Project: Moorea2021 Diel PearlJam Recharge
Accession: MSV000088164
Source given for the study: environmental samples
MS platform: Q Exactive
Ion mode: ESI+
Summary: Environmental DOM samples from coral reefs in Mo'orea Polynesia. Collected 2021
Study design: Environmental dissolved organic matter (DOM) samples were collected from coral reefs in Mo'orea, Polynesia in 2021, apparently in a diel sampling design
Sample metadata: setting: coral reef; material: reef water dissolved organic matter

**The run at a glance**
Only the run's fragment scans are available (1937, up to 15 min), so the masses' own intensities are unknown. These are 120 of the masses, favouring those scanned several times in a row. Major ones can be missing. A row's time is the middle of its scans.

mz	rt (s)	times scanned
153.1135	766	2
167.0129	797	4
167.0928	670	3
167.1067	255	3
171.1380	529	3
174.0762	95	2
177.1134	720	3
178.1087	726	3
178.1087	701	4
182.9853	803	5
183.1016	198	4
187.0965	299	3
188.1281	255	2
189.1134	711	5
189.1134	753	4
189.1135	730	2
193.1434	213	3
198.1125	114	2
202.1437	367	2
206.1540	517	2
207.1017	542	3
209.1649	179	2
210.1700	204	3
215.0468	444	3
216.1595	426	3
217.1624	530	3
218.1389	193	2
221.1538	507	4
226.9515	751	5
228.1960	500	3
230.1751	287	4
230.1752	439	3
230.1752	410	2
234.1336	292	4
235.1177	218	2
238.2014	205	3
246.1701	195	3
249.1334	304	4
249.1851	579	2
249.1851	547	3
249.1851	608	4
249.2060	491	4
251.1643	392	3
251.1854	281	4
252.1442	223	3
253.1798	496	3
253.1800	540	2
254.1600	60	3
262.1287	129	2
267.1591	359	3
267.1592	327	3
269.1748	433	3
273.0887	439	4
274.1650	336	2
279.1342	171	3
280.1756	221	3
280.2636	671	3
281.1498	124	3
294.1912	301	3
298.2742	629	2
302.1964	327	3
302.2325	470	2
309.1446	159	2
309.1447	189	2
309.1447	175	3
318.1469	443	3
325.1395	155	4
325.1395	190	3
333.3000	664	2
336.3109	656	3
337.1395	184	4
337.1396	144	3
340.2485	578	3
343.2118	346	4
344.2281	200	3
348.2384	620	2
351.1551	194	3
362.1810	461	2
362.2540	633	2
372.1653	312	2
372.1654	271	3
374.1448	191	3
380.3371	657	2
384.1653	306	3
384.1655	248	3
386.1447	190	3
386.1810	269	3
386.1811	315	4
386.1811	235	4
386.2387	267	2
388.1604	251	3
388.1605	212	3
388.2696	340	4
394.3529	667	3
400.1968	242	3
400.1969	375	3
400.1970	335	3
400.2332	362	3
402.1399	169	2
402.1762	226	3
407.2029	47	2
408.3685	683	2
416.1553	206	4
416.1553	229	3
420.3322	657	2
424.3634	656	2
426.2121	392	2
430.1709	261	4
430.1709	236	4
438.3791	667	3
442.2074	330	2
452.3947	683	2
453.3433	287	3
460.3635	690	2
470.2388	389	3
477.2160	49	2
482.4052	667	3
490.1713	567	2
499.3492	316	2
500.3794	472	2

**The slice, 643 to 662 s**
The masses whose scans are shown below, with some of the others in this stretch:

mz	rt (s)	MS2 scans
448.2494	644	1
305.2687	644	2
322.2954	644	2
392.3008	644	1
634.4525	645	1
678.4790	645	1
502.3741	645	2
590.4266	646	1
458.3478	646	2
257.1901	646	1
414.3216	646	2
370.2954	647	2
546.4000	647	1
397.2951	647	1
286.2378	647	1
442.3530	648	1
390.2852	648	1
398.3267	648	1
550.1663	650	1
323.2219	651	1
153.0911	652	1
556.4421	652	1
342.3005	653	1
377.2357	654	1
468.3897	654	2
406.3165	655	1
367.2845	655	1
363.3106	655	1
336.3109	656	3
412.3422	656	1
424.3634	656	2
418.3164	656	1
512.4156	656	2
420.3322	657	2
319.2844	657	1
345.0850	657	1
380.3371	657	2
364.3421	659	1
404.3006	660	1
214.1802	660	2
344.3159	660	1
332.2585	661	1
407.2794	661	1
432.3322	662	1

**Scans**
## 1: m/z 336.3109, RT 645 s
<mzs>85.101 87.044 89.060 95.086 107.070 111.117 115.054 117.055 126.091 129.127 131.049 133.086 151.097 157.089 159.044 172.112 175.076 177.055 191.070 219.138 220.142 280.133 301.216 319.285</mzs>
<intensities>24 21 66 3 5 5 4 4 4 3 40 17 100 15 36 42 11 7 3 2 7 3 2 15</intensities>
Likely Triethylene Glycol Monododecyl Ether, CCCCCCCCCCCCOCCOCCOCCO or a close isomer (C18H38O4, [M+NH4]+). (p = 0.83). Likely class: Organooxygen compounds.
Structure candidates for C18H38O4 [M+NH4]+, most likely first: Triethylene Glycol Monododecyl Ether, CCCCCCCCCCCCOCCOCCOCCO 0.28 | none of these 0.72
Fragment ions: 319.285 = C18H39O4+ (NH3 lost) | 151.097 = C6H15O4+ | 111.117 = C8H15+ | 107.070 = C4H11O3+ | 87.044 = C4H7O2+ | 85.101 = C6H13+

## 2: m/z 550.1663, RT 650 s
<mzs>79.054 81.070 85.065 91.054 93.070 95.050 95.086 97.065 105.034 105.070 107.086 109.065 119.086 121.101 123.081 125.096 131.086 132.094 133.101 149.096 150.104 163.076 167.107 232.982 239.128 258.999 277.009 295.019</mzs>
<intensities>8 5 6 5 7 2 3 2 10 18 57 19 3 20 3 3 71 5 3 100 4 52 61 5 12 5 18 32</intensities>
By mass alone: 167.107 C10H15O2+, 149.096 C10H13O+, 131.086 C10H11+, 121.101 C9H13+, 109.065 C7H9O+, 107.086 C8H11+, 105.070 C8H9+, 93.070 C7H9+, 91.054 C7H7+, 85.065 C5H9O+, 79.054 C6H7+. Candidate ion formulas, none certain: C20H34NNaO13P+, score 0.21.

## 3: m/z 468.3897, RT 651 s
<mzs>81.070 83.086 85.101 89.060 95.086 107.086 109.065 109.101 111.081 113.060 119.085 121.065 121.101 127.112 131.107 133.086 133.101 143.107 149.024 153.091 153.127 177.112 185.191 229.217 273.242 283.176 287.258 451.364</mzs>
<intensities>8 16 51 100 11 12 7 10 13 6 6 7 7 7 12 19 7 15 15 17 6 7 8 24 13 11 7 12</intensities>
C24H54NO7+; most likely C24H50O7 as [M+NH4]+. No structure assigned. A better scan would help confirm this. (p = 0.92).
Structure candidates for C24H50O7 [M+NH4]+, most likely first: CCCCCCCCCCOCC(C)OCC(C)OCCOCCOCCOCCO (in silico) 0.13 | none of these 0.87
Fragment ions: 451.364 = C24H51O7+ (NH3 lost) | 283.176 = C12H27O7+ | 229.217 = C14H29O2+ | 185.191 = C12H25O+ | 153.127 = C10H17O+ | 153.091 = C9H13O2+ | 143.107 = C8H15O2+ | 133.101 = C10H13+ | 131.107 = C7H15O2+ | 127.112 = C8H15O+ | 121.101 = C9H13+ | 121.065 = C8H9O+ | 119.085 = C9H11+ | 113.060 = C6H9O2+ | 111.081 = C7H11O+ | 109.101 = C8H13+ | 109.065 = C7H9O+ | 107.086 = C8H11+ | 95.086 = C7H11+ | 85.101 = C6H13+ | 83.086 = C6H11+ | 81.070 = C6H9+

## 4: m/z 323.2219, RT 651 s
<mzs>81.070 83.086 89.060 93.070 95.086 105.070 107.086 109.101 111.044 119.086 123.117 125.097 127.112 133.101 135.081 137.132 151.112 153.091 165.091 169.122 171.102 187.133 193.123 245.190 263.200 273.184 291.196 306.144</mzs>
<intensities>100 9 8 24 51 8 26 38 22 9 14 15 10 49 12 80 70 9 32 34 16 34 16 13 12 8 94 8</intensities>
The ion is C19H31O4+. (p = 0.99).
Fragment ions: 291.196 = C18H27O3+ (CH4O lost) | 273.184 = C18H25O2+ | 263.200 = C17H27O2+ (C2H4O2 lost) | 245.190 = C17H25O+ (C2H6O3 lost) | 193.123 = C12H17O2+ | 187.133 = C10H19O3+ | 171.102 = C9H15O3+ | 169.122 = C10H17O2+ | 165.091 = C10H13O2+ | 153.091 = C9H13O2+ | 151.112 = C10H15O+ | 137.132 = C10H17+ | 135.081 = C9H11O+ | 133.101 = C10H13+ | 127.112 = C8H15O+ | 125.097 = C8H13O+ | 123.117 = C9H15+ | 119.086 = C9H11+ | 111.044 = C6H7O2+ | 109.101 = C8H13+ | 107.086 = C8H11+ | 105.070 = C8H9+ | 95.086 = C7H11+ | 93.070 = C7H9+ | 83.086 = C6H11+ | 81.070 = C6H9+

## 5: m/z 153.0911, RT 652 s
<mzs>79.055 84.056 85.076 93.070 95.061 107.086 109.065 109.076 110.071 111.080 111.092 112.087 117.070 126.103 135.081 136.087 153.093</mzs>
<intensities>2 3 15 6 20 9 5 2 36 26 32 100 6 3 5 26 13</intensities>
Best ion formula, uncertain: C9H13O2+.

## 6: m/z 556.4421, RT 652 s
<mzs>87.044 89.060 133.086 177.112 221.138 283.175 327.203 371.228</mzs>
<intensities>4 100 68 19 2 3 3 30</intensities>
Likely Octaethylene glycol monododecyl ether, CCCCCCCCCCCCOCCOCCOCCOCCOCCOCCOCCOCCO or a close isomer (C28H58O9, [M+NH4]+). (p = 0.75). Likely class: Organooxygen compounds.
Fragment ions: 371.228 = C16H35O9+ | 177.112 = C8H17O4+ | 133.086 = C6H13O3+ | 89.060 = C4H9O2+ | 87.044 = C4H7O2+

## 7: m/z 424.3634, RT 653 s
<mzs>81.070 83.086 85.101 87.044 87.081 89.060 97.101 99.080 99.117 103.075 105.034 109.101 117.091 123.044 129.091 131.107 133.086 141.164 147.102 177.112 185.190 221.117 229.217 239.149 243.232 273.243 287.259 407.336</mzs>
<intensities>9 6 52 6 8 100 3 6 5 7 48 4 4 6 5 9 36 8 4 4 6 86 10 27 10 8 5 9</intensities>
Tentatively Laureth-5, CCCCCCCCCCCCOCCOCCOCCOCCOCCO or a related isomer (C22H46O6, [M+NH4]+). (p = 0.66). Likely class: Organooxygen compounds. A better scan would help confirm this.
Fragment ions: 407.336 = C22H47O6+ (NH3 lost) | 239.149 = C10H23O6+ | 229.217 = C14H29O2+ | 185.190 = C12H25O+ | 147.102 = C7H15O3+ | 141.164 = C10H21+ | 131.107 = C7H15O2+ | 129.091 = C7H13O2+ | 123.044 = C7H7O2+ | 109.101 = C8H13+ | 105.034 = C7H5O+ | 103.075 = C5H11O2+ | 99.117 = C7H15+ | 99.080 = C6H11O+ | 87.081 = C5H11O+ | 87.044 = C4H7O2+ | 85.101 = C6H13+ | 83.086 = C6H11+ | 81.070 = C6H9+

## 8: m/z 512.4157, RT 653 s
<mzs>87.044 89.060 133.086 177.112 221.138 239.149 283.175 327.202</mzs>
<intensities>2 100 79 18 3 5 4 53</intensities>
C26H58NO8+; most likely C26H54O8 as [M+NH4]+. No structure assigned. (p = 0.96). Likely class: Organooxygen compounds.
Fragment ions: 327.202 = C14H31O8+ | 283.175 = C12H27O7+ | 239.149 = C10H23O6+ | 177.112 = C8H17O4+ | 133.086 = C6H13O3+ | 89.060 = C4H9O2+

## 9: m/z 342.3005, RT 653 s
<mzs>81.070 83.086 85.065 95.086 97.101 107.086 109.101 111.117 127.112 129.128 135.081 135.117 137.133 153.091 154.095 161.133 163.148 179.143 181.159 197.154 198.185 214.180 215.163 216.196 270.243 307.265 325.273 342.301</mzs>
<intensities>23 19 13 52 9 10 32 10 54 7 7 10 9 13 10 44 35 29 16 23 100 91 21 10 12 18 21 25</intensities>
The ion is C20H40NO3+. (p = 0.91).
Fragment ions: 342.301 = C20H40NO3+ precursor | 325.273 = C20H37O3+ (NH3 lost) | 270.243 = C16H32NO2+ (C4H8O lost) | 216.196 = C12H26NO2+ | 215.163 = C12H23O3+ | 214.180 = C12H24NO2+ | 198.185 = C12H24NO+ | 197.154 = C12H21O2+ | 181.159 = C12H21O+ | 179.143 = C12H19O+ | 163.148 = C12H19+ | 161.133 = C12H17+ | 153.091 = C9H13O2+ | 137.133 = C10H17+ | 135.117 = C10H15+ | 135.081 = C9H11O+ | 129.128 = C8H17O+ | 127.112 = C8H15O+ | 111.117 = C8H15+ | 109.101 = C8H13+ | 107.086 = C8H11+ | 97.101 = C7H13+ | 95.086 = C7H11+ | 85.065 = C5H9O+ | 83.086 = C6H11+ | 81.070 = C6H9+

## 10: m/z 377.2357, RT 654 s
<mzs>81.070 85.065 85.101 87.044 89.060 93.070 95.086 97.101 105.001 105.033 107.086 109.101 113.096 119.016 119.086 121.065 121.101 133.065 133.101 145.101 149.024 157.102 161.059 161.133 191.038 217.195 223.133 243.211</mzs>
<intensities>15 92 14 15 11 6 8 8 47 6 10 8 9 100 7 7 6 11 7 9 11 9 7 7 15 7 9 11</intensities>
C19H37O5S+; most likely C19H36O5S as [M+H]+. No structure assigned. A better scan would help confirm this. (p = 0.86).
Fragment ions: 243.211 = C18H27+ | 217.195 = C16H25+ | 191.038 = C7H11O4S+ | 161.133 = C12H17+ | 161.059 = C10H9O2+ | 157.102 = C12H13+ | 145.101 = C11H13+ | 133.101 = C10H13+ | 133.065 = C9H9O+ | 121.101 = C9H13+ | 121.065 = C8H9O+ | 119.086 = C9H11+ | 119.016 = C4H7O2S+ | 113.096 = C7H13O+ | 109.101 = C8H13+ | 107.086 = C8H11+ | 105.033 = C7H5O+ | 105.001 = C3H5O2S+ | 97.101 = C7H13+ | 95.086 = C7H11+ | 93.070 = C7H9+ | 87.044 = C4H7O2+ | 85.101 = C6H13+ | 85.065 = C5H9O+ | 81.070 = C6H9+

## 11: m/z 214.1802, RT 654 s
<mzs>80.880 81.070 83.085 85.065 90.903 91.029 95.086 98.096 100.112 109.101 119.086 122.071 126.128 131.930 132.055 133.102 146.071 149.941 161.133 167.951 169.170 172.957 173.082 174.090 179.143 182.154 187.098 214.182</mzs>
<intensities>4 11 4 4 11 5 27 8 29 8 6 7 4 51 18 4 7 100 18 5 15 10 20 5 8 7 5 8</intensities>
Best ion formula, uncertain: C12H24NO2+. Some main peaks are unassigned, so the spectrum may be mixed.

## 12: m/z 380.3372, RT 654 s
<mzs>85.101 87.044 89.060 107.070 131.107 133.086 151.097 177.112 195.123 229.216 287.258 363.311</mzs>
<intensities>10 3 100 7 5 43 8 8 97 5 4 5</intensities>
Tentatively 3,6,9,12-Tetraoxatetracosan-1-ol, CCCCCCCCCCCCOCCOCCOCCOCCO or a related isomer (C20H42O5, [M+NH4]+). (p = 0.68).
Fragment ions: 363.311 = C20H43O5+ (NH3 lost) | 195.123 = C8H19O5+ | 151.097 = C6H15O4+ | 131.107 = C7H15O2+ | 107.070 = C4H11O3+ | 85.101 = C6H13+

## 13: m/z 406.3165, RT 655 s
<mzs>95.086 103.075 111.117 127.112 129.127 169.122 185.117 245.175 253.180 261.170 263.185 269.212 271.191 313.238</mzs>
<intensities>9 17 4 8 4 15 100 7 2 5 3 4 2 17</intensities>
C21H44NO6+; most likely C21H40O6 as [M+NH4]+. No structure assigned. (p = 0.96).
Fragment ions: 313.238 = C18H33O4+ | 261.170 = C13H25O5+ | 245.175 = C13H25O4+ | 185.117 = C10H17O3+ | 169.122 = C10H17O2+ | 129.127 = C8H17O+ | 127.112 = C8H15O+ | 103.075 = C5H11O2+ | 95.086 = C7H11+

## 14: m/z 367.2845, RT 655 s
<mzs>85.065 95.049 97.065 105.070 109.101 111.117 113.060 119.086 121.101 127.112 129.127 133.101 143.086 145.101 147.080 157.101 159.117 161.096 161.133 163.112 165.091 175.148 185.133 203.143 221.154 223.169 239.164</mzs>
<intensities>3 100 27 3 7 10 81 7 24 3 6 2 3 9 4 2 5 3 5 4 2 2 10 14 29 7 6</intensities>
The ion is C22H39O4+. (p = 0.95).
Fragment ions: 239.164 = C14H23O3+ | 223.169 = C14H23O2+ | 221.154 = C14H21O2+ | 185.133 = C14H17+ | 163.112 = C11H15O+ | 161.133 = C12H17+ | 159.117 = C12H15+ | 145.101 = C11H13+ | 129.127 = C8H17O+ | 121.101 = C9H13+ | 119.086 = C9H11+ | 113.060 = C6H9O2+ | 111.117 = C8H15+ | 109.101 = C8H13+ | 97.065 = C6H9O+ | 95.049 = C6H7O+

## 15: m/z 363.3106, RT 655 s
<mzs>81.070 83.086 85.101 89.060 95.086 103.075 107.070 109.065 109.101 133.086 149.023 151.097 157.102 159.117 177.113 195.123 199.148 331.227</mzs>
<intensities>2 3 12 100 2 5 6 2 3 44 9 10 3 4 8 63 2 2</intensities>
Elutes with scan 12, and the two masses fit one molecule, C20H42O5, as [M+NH4]+ there and [M+H]+ here. Tentatively 3,6,9,12-Tetraoxatetracosan-1-ol, CCCCCCCCCCCCOCCOCCOCCOCCO or a related isomer (C20H42O5, [M+H]+). (p = 0.57). Likely class: Organooxygen compounds.
Structure candidates for C20H42O5 [M+H]+, most likely first: 3,6,9,12-Tetraoxatetracosan-1-ol, CCCCCCCCCCCCOCCOCCOCCOCCO 0.30 | 2-[2-[2-[2-(3-methylundecoxy)ethoxy]ethoxy]ethoxy]ethanol, CCCCCCCCC(C)CCOCCOCCOCCOCCO 0.03 | none of these 0.67
Fragment ions: 195.123 = C8H19O5+ | 151.097 = C6H15O4+ | 107.070 = C4H11O3+ | 103.075 = C5H11O2+ | 85.101 = C6H13+

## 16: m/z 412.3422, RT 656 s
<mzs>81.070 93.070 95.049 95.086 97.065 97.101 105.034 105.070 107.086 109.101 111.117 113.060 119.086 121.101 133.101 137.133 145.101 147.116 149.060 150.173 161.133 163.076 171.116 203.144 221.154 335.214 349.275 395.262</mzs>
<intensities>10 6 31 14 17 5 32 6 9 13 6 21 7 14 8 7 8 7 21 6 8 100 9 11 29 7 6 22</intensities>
Best ion formula, uncertain: C24H46NO4+. (p = 0.63).
Fragment ions: 349.275 = C22H37O3+ | 221.154 = C14H21O2+ | 203.144 = C14H19O+ | 171.116 = C13H15+ | 163.076 = C10H11O2+ | 161.133 = C12H17+ | 149.060 = C9H9O2+ | 147.116 = C11H15+ | 145.101 = C11H13+ | 137.133 = C10H17+ | 133.101 = C10H13+ | 121.101 = C9H13+ | 119.086 = C9H11+ | 113.060 = C6H9O2+ | 111.117 = C8H15+ | 109.101 = C8H13+ | 107.086 = C8H11+ | 105.070 = C8H9+ | 105.034 = C7H5O+ | 97.101 = C7H13+ | 97.065 = C6H9O+ | 95.086 = C7H11+ | 95.049 = C6H7O+ | 93.070 = C7H9+ | 81.070 = C6H9+

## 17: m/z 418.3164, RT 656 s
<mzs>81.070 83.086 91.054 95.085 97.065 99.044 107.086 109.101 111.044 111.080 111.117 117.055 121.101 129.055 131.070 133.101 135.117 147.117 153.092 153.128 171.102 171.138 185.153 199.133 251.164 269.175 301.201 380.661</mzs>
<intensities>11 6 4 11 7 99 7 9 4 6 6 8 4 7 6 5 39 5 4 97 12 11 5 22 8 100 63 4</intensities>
C22H44NO6+; most likely C22H40O6 as [M+NH4]+. No structure assigned. (p = 0.71).
Fragment ions: 301.201 = C16H29O5+ | 199.133 = C11H19O3+ | 171.138 = C10H19O2+ | 171.102 = C9H15O3+ | 153.128 = C10H17O+ | 147.117 = C11H15+ | 135.117 = C10H15+ | 133.101 = C10H13+ | 131.070 = C6H11O3+ | 129.055 = C6H9O3+ | 121.101 = C9H13+ | 117.055 = C5H9O3+ | 111.117 = C8H15+ | 111.080 = C7H11O+ | 111.044 = C6H7O2+ | 109.101 = C8H13+ | 107.086 = C8H11+ | 99.044 = C5H7O2+ | 97.065 = C6H9O+ | 95.085 = C7H11+ | 83.086 = C6H11+ | 81.070 = C6H9+

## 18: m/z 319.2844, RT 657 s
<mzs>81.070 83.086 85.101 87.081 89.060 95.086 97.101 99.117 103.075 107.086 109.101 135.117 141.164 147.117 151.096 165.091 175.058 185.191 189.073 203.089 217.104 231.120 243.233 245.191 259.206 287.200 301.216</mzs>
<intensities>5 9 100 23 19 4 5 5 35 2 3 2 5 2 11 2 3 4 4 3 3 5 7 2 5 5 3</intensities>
Elutes with scan 1, and together they fit one molecule, C18H38O4, as [M+NH4]+ there and [M+H]+ here. Tentatively Triethylene Glycol Monododecyl Ether, CCCCCCCCCCCCOCCOCCOCCO or a related isomer (C18H38O4, [M+H]+). (p = 0.56). Likely class: Organooxygen compounds.
Fragment ions: 243.233 = C15H31O2+ (C3H8O2 lost) | 185.191 = C12H25O+ | 151.096 = C6H15O4+ | 141.164 = C10H21+ | 103.075 = C5H11O2+ | 99.117 = C7H15+ | 97.101 = C7H13+ | 95.086 = C7H11+ | 87.081 = C5H11O+ | 85.101 = C6H13+ | 83.086 = C6H11+ | 81.070 = C6H9+

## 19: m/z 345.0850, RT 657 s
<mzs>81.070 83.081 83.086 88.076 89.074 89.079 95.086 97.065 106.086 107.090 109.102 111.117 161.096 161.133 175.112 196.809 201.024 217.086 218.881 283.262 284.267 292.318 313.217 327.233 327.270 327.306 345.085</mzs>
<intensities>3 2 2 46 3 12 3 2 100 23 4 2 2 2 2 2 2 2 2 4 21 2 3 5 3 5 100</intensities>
By mass alone: 106.086 C4H12NO2+, 88.076 C4H10NO+. Candidate ion formulas, none certain: C14H18ClN2O6+, score 0.12; C13H18N2O7P+, score 0.08.

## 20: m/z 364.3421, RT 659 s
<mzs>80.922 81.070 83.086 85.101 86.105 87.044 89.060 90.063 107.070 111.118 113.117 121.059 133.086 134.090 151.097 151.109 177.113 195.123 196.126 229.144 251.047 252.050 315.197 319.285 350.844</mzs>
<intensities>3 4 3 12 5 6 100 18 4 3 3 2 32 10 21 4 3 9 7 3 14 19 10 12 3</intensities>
Tentatively 2-[2-(2-tetradecoxyethoxy)ethoxy]ethanol, CCCCCCCCCCCCCCOCCOCCOCCO or a related isomer (C20H42O4, [M+NH4]+). (p = 0.51). Likely class: Organooxygen compounds.
Fragment ions: 319.285 = C18H39O4+ (C2H7N lost) | 151.097 = C6H15O4+ | 87.044 = C4H7O2+ | 85.101 = C6H13+

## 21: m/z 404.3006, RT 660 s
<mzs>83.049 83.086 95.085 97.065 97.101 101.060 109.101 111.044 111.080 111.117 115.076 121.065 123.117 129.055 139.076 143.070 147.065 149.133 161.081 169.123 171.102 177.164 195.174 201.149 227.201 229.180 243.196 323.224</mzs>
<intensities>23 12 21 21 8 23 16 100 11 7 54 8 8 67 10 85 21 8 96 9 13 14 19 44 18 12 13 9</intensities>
C21H42NO6+; most likely C21H38O6 as [M+NH4]+. No structure assigned. (p = 0.97).
Fragment ions: 243.196 = C14H27O3+ | 229.180 = C13H25O3+ | 227.201 = C14H27O2+ | 201.149 = C11H21O3+ | 195.174 = C13H23O+ | 177.164 = C13H21+ | 171.102 = C9H15O3+ | 169.123 = C10H17O2+ | 161.081 = C7H13O4+ | 149.133 = C11H17+ | 147.065 = C6H11O4+ | 143.070 = C7H11O3+ | 139.076 = C8H11O2+ | 129.055 = C6H9O3+ | 123.117 = C9H15+ | 121.065 = C8H9O+ | 115.076 = C6H11O2+ | 111.117 = C8H15+ | 111.080 = C7H11O+ | 111.044 = C6H7O2+ | 109.101 = C8H13+ | 101.060 = C5H9O2+ | 97.101 = C7H13+ | 97.065 = C6H9O+ | 95.085 = C7H11+ | 83.086 = C6H11+ | 83.049 = C5H7O+

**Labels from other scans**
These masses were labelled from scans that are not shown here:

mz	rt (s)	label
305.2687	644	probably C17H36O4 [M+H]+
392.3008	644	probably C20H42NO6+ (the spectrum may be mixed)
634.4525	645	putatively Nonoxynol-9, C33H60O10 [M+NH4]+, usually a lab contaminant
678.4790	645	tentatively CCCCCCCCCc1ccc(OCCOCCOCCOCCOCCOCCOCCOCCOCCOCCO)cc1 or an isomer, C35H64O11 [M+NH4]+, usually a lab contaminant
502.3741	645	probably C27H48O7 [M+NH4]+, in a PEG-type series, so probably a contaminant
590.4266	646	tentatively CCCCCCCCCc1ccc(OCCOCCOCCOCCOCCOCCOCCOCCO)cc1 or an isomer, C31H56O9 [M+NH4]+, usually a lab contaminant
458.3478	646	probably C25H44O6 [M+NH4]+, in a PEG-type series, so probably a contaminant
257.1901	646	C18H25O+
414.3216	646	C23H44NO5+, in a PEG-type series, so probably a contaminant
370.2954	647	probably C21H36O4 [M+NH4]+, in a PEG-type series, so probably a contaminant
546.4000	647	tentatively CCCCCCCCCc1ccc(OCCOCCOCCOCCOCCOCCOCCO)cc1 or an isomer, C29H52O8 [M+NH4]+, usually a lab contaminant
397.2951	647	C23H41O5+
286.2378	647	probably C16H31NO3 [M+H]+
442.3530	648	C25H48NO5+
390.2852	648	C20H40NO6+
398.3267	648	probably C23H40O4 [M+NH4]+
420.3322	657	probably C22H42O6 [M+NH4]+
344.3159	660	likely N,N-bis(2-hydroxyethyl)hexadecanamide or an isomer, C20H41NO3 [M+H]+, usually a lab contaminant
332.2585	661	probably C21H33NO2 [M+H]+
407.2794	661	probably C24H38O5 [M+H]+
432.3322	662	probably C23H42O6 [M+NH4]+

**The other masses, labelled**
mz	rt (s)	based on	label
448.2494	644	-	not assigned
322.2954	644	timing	probably [M+NH4]+ of the molecule that gives 305.2687 (C17H36O4)
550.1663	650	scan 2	not assigned
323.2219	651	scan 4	C19H31O4+
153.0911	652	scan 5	tentatively C9H13O2+
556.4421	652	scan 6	likely Octaethylene glycol monododecyl ether or an isomer, C28H58O9 [M+NH4]+, usually a lab contaminant
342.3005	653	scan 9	C20H40NO3+
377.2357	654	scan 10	probably C19H36O5S [M+H]+
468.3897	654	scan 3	probably C24H50O7 [M+NH4]+, in a PEG-type series, so probably a contaminant
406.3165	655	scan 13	probably C21H40O6 [M+NH4]+
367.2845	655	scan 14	C22H39O4+
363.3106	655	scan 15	tentatively 3,6,9,12-Tetraoxatetracosan-1-ol or an isomer, C20H42O5 [M+H]+, usually a lab contaminant
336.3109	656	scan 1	likely Triethylene Glycol Monododecyl Ether or an isomer, C18H38O4 [M+NH4]+, usually a lab contaminant
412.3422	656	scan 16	tentatively C24H46NO4+
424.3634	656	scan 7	tentatively Laureth-5 or an isomer, C22H46O6 [M+NH4]+, usually a lab contaminant
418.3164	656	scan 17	probably C22H40O6 [M+NH4]+
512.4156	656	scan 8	probably C26H54O8 [M+NH4]+, in a PEG-type series, so probably a contaminant
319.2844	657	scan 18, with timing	probably [M+H]+ of the molecule that gives 336.3109 (likely Triethylene Glycol Monododecyl Ether or an isomer), usually a lab contaminant
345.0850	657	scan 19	not assigned
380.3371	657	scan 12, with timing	probably [M+NH4]+ of the molecule that gives 363.3106 (tentatively 3,6,9,12-Tetraoxatetracosan-1-ol or an isomer), usually a lab contaminant
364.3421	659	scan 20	tentatively 2-[2-(2-tetradecoxyethoxy)ethoxy]ethanol or an isomer, C20H42O4 [M+NH4]+, usually a lab contaminant
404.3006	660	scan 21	probably C21H38O6 [M+NH4]+
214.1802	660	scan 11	tentatively C12H24NO2+ (the spectrum may be mixed)

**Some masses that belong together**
- At 644 s, 2 masses probably come from one molecule, C17H36O4: 305.2687 [M+H]+ and 322.2954 [M+NH4]+.
- At 655 s, 2 masses probably come from one molecule, tentatively 3,6,9,12-Tetraoxatetracosan-1-ol or an isomer (C20H42O5), usually a lab contaminant: 363.3106 [M+H]+ and 380.3371 [M+NH4]+.
- At 656 s, 2 masses probably come from one molecule, likely Triethylene Glycol Monododecyl Ether or an isomer (C18H38O4), usually a lab contaminant: 336.3109 [M+NH4]+ and 319.2844 [M+H]+.